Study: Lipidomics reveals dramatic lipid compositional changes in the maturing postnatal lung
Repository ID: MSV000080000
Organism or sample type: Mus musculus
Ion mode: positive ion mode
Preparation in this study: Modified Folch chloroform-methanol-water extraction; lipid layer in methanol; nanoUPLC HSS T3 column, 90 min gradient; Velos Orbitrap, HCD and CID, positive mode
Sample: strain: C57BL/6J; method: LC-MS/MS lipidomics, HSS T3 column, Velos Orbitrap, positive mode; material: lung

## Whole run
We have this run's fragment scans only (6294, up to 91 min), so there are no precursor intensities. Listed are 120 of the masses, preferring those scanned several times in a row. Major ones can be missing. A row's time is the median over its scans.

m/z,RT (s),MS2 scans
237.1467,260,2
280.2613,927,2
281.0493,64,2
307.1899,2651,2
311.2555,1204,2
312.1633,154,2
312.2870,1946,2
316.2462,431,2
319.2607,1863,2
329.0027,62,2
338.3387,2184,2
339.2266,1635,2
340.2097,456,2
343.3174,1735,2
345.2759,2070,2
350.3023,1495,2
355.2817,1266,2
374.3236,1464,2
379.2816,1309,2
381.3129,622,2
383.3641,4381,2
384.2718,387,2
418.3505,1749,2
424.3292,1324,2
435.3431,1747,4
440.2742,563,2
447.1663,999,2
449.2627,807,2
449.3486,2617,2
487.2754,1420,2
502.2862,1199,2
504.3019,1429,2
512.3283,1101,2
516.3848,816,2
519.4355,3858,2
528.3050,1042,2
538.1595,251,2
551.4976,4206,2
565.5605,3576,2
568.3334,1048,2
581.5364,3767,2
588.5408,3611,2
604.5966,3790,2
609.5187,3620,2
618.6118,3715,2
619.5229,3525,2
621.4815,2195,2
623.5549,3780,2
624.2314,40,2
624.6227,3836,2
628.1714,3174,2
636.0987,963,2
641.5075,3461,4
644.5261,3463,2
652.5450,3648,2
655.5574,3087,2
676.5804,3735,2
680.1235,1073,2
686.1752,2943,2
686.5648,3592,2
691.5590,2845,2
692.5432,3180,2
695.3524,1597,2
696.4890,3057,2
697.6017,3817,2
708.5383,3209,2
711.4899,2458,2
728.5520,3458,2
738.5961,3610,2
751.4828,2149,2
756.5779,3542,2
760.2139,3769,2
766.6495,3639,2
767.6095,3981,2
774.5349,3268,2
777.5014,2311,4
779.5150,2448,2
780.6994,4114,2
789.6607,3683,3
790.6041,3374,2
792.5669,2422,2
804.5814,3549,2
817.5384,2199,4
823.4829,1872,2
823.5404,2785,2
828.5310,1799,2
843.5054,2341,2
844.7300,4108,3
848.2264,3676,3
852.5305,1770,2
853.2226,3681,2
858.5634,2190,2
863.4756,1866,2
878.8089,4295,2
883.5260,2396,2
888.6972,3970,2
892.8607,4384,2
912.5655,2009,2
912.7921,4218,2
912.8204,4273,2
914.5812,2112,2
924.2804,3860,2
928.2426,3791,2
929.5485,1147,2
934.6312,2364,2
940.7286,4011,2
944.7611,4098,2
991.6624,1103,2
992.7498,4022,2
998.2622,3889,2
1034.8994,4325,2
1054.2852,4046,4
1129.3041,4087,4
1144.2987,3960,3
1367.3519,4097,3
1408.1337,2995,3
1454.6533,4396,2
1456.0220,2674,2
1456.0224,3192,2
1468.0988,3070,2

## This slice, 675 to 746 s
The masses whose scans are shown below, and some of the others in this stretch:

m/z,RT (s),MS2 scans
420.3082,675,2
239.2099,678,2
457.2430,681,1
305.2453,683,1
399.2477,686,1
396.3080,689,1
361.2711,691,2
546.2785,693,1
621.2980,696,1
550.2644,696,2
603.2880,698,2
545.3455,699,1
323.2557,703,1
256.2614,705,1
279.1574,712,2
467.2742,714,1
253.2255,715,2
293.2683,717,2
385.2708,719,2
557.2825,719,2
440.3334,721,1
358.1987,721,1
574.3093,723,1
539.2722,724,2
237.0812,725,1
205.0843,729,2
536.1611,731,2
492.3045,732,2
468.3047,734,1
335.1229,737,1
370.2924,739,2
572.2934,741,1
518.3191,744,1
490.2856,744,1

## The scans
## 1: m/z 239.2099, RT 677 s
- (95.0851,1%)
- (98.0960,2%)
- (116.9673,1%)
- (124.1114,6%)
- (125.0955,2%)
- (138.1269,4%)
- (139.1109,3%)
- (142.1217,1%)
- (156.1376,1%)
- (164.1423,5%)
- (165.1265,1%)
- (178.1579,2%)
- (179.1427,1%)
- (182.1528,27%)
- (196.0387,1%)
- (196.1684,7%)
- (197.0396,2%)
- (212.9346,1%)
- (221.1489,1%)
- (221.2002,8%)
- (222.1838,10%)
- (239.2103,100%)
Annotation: Likely formula C14H26N2O ([M+H]+, ion C14H27N2O+).

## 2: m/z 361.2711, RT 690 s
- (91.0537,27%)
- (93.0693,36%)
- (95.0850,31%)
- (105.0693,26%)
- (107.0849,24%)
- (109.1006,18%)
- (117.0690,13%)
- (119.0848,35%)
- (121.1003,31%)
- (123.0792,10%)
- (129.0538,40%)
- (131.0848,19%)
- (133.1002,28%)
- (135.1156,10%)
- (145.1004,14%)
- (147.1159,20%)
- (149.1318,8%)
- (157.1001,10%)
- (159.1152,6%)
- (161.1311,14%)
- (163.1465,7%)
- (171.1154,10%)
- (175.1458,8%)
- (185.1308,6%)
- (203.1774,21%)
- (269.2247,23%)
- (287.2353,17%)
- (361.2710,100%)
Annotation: Formula only (level 4): ion C23H37O3+; adduct uncertain.

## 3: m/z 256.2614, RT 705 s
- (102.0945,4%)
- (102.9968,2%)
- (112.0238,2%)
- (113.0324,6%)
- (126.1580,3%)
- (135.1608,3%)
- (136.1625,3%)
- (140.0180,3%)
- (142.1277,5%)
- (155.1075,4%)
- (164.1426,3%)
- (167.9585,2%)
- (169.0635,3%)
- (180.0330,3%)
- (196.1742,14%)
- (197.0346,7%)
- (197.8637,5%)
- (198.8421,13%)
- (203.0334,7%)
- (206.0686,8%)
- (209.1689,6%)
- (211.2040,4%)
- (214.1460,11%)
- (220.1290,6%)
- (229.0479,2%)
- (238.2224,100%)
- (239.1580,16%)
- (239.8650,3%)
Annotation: Tentative composition C16H34NO+. A better scan would help confirm this. Some main peaks are unassigned, so the spectrum may be mixed.

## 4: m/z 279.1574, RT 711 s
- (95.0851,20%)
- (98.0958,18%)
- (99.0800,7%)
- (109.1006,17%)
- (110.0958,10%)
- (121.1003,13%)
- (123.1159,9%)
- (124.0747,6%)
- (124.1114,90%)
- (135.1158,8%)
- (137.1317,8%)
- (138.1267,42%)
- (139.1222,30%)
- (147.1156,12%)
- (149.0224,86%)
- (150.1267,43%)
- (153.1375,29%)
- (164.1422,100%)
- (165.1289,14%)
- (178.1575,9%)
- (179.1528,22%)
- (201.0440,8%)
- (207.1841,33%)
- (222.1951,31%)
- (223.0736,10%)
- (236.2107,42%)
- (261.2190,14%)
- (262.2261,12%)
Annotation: Mass differences fit C5H8O4 to 147.1156. Tentative composition C16H23O4+.

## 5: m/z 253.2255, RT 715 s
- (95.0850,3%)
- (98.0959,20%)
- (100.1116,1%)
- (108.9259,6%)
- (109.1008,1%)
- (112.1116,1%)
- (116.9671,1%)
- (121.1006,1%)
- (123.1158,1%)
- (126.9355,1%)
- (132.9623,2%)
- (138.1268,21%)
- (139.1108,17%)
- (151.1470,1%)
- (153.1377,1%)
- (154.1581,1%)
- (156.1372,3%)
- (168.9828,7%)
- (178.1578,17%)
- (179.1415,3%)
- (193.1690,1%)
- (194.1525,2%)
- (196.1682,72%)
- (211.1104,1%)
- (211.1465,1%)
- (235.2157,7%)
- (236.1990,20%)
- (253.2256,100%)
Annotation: Ion formula C15H29N2O+; adduct and structure open.

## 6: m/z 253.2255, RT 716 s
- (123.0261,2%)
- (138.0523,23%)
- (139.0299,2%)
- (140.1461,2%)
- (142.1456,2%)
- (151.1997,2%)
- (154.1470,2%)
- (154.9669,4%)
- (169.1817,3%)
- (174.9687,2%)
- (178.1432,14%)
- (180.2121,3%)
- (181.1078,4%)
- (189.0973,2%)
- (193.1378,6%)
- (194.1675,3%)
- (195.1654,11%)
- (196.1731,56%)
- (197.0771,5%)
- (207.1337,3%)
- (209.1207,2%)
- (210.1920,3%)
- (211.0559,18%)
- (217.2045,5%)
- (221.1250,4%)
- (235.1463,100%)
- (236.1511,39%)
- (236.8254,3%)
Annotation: Ion formula C15H29N2O+; adduct and structure open. A better scan would help confirm this. Some main peaks are unassigned, so the spectrum may be mixed.

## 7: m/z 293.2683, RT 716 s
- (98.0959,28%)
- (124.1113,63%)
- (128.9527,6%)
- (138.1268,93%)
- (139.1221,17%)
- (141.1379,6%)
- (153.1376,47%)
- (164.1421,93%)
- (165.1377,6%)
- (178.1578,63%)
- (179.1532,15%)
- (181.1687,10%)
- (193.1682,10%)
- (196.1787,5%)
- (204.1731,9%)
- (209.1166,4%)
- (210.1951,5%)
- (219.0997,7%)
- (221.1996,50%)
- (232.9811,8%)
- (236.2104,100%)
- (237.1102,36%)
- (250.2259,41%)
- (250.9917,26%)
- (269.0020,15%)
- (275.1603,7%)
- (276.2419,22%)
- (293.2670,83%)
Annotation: Likely formula C17H32N4 ([M+H]+, ion C17H33N4+).

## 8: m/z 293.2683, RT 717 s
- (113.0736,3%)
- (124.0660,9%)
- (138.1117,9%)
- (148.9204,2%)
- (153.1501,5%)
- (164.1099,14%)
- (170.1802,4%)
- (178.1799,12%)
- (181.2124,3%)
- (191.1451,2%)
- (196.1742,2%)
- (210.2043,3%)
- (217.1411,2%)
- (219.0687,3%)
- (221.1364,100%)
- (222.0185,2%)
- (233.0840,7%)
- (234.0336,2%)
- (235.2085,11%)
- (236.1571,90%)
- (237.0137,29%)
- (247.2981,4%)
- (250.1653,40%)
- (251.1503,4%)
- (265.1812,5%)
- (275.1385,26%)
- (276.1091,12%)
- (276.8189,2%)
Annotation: Ion formula C17H33N4+; adduct and structure open. A better scan would help confirm this. Some main peaks are unassigned, so the spectrum may be mixed.

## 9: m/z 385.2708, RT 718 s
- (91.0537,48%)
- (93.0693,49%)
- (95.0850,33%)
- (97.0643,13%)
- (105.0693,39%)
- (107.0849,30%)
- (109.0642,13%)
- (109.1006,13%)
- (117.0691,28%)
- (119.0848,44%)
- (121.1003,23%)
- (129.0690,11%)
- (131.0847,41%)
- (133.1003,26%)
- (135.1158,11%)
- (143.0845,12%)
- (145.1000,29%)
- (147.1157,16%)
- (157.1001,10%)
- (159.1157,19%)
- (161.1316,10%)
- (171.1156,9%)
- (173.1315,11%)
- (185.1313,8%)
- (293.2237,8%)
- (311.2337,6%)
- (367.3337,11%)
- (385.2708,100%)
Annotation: Ion formula C25H37O3+; adduct and structure open.

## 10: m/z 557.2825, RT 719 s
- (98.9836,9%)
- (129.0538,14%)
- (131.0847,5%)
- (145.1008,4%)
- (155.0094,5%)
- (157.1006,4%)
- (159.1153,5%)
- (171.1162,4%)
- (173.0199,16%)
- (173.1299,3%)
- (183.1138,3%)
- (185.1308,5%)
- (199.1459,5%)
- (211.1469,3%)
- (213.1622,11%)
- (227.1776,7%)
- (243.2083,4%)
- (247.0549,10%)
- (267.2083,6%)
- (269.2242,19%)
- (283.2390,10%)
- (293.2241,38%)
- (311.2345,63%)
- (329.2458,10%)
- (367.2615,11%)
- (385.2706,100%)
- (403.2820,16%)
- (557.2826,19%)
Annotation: Probably LPG 22:6, C28H45O9P, as [M+H]+.

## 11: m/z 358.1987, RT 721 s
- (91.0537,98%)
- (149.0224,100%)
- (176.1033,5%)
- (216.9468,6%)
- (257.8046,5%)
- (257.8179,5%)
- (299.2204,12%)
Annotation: Tentative composition C21H28NO4+.

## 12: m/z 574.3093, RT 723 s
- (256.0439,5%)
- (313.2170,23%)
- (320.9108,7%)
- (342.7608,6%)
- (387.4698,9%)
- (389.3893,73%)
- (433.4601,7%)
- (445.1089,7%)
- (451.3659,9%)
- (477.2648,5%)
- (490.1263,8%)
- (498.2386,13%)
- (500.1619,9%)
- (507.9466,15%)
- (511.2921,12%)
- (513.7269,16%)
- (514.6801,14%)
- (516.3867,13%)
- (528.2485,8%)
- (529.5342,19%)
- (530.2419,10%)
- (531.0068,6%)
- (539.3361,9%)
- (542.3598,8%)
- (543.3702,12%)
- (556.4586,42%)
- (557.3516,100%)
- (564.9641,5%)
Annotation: Tentative composition C28H49NO9P+. This ion alone may not settle the call. Some main peaks are unassigned, so the spectrum may be mixed.

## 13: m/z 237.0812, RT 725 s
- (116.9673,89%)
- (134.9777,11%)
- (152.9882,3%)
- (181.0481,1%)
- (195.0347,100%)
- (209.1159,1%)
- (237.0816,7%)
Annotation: Likely inorganic or metal-containing ion.

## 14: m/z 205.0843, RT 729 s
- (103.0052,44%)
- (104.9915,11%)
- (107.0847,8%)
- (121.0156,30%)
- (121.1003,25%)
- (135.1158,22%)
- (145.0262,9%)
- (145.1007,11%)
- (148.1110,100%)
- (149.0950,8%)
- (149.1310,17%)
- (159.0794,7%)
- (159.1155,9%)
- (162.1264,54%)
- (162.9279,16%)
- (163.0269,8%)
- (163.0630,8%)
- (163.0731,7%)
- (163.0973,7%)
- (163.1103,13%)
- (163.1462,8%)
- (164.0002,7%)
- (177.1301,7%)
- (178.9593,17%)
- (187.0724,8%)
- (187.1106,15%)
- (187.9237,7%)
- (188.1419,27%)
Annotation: Tentative composition C12H13O3+. This spectrum alone may not be enough to confirm it.

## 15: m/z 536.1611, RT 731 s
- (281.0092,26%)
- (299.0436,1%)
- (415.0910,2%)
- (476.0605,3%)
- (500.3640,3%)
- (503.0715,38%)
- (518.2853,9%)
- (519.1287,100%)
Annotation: Likely siloxane background ion. A better scan would help confirm this.

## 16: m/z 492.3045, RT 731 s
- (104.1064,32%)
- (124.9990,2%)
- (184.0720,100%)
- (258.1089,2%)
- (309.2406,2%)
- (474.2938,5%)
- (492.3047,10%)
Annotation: [M+H]+ of LPC 16:2, C24H46NO7P (rule-based lipid annotation).

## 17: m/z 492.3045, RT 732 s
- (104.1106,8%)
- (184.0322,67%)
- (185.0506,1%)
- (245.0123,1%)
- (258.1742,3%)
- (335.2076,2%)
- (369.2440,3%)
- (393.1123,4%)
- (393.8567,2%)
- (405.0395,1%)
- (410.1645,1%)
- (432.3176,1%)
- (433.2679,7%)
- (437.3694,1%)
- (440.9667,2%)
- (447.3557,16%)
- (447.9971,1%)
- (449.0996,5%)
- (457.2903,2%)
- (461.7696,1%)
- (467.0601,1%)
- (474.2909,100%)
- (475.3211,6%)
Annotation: Ion formula C24H47NO7P+; adduct and structure open. A better scan would help confirm this.

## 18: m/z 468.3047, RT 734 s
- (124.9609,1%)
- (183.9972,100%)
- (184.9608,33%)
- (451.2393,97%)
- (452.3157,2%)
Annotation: Tentative composition C22H47NO7P+. A better scan would help confirm this. Some main peaks are unassigned, so the spectrum may be mixed.

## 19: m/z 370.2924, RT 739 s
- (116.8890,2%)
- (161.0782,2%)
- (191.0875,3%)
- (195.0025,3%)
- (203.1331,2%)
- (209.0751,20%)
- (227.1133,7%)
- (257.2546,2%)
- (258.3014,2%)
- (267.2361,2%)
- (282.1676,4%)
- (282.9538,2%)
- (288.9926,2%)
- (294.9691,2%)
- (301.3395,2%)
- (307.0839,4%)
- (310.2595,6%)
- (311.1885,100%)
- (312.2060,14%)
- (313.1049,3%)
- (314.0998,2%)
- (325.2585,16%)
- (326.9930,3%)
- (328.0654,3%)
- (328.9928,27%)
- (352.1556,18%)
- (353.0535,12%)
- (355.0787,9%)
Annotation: Ion formula C21H40NO4+; adduct and structure open. A better scan would help confirm this. Some main peaks are unassigned, so the spectrum may be mixed.

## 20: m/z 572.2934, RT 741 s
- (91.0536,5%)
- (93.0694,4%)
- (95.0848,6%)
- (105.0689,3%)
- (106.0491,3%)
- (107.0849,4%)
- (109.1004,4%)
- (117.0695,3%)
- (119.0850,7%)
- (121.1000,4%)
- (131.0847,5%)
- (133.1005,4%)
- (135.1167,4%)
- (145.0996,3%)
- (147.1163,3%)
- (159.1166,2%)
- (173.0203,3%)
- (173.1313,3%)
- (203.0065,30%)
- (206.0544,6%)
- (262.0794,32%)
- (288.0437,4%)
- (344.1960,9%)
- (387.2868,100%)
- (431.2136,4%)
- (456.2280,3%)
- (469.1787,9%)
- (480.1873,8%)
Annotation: Tentative composition C28H47NO9P+. Likely class: Glycerophospholipids.

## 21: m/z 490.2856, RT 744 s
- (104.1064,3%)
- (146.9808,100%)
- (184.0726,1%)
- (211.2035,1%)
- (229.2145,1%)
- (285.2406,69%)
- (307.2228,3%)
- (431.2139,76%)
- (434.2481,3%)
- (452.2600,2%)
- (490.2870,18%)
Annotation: Mass differences fit C3H9N to 431.2139. A weak lead: LPC 14:0, C22H46NO7P, [M+Na]+. A better scan would help confirm this.

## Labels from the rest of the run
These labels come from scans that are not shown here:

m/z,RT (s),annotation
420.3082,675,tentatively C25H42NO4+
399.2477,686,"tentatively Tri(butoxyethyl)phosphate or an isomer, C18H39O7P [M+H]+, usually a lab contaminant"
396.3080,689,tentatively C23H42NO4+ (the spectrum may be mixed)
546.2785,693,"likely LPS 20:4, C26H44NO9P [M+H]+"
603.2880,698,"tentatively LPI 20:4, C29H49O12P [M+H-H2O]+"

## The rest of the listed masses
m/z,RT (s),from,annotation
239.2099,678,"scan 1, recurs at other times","probably C14H26N2O [M+H]+ (perhaps background, or a peak's tail)"
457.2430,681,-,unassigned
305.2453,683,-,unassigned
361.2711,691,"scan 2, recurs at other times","C23H37O3+ (perhaps background, or a peak's tail)"
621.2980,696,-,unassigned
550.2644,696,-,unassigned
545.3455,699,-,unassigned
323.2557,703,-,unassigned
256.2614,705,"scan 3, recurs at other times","tentatively C16H34NO+ (the spectrum may be mixed) (perhaps background, or a peak's tail)"
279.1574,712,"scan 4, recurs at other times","tentatively C16H23O4+ (perhaps background, or a peak's tail)"
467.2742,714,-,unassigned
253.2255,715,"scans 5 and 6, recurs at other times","C15H29N2O+ (perhaps background, or a peak's tail)"
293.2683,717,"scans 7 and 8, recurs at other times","probably C17H32N4 [M+H]+ (perhaps background, or a peak's tail)"
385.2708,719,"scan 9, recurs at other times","C25H37O3+ (perhaps background, or a peak's tail)"
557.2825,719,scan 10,"likely LPG 22:6, C28H45O9P [M+H]+"
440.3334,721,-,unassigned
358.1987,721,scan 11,tentatively C21H28NO4+
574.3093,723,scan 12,tentatively C28H49NO9P+ (the spectrum may be mixed)
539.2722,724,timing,probably [M+H-H2O]+ of the molecule that gives 557.2825 (likely LPG 22:6)
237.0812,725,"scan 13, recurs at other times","probably an inorganic or metal-containing ion (perhaps background, or a peak's tail)"
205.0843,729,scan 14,tentatively C12H13O3+
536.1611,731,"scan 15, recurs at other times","probably a siloxane background ion (perhaps background, or a peak's tail)"
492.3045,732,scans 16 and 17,"LPC 16:2, C24H46NO7P [M+H]+"
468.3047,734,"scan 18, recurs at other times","tentatively C22H47NO7P+ (the spectrum may be mixed) (perhaps background, or a peak's tail)"
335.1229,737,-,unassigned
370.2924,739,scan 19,probably C21H40NO4+ (the spectrum may be mixed)
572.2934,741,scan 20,tentatively C28H47NO9P+
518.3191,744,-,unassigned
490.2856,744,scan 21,"tentatively LPC 14:0, C22H46NO7P [M+Na]+"

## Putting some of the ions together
- At 719 s, 2 masses probably come from one molecule, likely LPG 22:6 (C28H45O9P): 557.2825 [M+H]+ and 539.2722 [M+H-H2O]+.